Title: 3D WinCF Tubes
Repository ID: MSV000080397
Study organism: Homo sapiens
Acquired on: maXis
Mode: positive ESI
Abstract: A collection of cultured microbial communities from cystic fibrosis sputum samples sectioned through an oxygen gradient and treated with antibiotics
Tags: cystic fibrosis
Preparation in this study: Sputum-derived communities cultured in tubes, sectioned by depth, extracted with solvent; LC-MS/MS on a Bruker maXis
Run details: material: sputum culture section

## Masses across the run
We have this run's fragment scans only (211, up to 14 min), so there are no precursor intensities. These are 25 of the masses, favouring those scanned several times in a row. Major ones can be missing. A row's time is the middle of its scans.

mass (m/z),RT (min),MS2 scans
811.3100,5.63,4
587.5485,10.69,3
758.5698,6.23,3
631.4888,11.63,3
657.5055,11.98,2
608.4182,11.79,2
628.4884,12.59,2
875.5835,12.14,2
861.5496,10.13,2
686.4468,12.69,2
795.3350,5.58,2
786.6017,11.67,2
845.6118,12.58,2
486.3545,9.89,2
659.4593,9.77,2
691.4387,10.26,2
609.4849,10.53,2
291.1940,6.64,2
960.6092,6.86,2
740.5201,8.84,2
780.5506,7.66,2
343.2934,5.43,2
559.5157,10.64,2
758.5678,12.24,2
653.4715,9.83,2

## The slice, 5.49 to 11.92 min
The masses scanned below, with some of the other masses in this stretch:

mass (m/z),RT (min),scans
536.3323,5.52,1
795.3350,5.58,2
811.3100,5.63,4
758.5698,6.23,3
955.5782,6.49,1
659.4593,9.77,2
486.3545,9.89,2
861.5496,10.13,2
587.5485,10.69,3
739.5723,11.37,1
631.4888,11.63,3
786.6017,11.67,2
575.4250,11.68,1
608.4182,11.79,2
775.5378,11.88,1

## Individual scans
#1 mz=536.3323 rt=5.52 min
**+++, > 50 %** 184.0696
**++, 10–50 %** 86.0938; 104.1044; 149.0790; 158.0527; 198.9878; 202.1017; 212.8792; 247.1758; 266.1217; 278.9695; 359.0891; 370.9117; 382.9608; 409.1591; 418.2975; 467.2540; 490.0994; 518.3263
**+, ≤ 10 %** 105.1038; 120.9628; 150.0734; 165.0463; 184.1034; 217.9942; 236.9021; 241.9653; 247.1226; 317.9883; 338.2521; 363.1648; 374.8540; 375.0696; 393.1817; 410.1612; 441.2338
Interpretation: Ion formula probably C26H51NO8P+.

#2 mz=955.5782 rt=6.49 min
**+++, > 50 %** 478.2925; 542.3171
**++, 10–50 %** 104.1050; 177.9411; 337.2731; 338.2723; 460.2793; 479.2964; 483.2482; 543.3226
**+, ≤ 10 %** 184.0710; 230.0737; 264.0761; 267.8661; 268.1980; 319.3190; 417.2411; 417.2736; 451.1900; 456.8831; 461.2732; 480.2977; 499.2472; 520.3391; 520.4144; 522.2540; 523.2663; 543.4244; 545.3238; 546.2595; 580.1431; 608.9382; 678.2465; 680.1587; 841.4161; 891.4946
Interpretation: A weak lead: LPE 18:2, C23H44NO7P, [2M+H]+. Another ion of the same compound would help confirm this.
Peak assignments: 546.2595 C22H46NO10P2+

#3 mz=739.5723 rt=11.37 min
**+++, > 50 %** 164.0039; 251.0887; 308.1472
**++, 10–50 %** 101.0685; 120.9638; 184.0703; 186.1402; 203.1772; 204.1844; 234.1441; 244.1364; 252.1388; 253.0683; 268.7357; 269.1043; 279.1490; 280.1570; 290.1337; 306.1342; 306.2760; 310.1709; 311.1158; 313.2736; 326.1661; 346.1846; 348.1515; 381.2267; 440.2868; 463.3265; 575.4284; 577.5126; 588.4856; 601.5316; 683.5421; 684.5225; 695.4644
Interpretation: Ion formula probably C40H81N2NaO6P+. This spectrum alone may not be enough to confirm it.

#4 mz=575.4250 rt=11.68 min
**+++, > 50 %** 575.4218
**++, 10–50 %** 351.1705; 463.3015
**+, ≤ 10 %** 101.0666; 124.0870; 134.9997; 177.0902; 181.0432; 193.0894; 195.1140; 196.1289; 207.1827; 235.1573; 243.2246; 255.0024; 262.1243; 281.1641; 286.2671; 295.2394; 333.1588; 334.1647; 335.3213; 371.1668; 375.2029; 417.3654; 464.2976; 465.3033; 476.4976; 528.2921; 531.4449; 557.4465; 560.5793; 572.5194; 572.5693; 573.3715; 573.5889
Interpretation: Ion formula probably C33H60NaO6+. A better scan would help confirm this.

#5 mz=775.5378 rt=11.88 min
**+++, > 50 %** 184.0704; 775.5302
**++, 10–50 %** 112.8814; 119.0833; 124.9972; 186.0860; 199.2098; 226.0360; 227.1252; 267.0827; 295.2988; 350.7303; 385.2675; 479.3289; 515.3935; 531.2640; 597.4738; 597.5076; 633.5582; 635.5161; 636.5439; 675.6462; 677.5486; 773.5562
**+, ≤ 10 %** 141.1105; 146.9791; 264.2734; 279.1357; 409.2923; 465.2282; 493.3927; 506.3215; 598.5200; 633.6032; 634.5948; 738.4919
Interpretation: Ion formula probably C44H76N2O7P+.

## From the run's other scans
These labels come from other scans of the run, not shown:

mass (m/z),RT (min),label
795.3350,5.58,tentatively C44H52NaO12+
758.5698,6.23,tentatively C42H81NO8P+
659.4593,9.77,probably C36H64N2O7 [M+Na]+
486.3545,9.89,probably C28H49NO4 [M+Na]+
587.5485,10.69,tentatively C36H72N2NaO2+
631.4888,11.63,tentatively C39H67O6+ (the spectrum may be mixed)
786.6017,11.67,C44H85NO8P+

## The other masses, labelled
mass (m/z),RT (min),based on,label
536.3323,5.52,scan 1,tentatively C26H51NO8P+
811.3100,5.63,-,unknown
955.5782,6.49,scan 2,"tentatively LPE 18:2, C23H44NO7P [2M+H]+"
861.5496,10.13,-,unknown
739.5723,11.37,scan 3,tentatively C40H81N2NaO6P+
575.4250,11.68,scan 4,tentatively C33H60NaO6+
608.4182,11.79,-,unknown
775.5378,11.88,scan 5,tentatively C44H76N2O7P+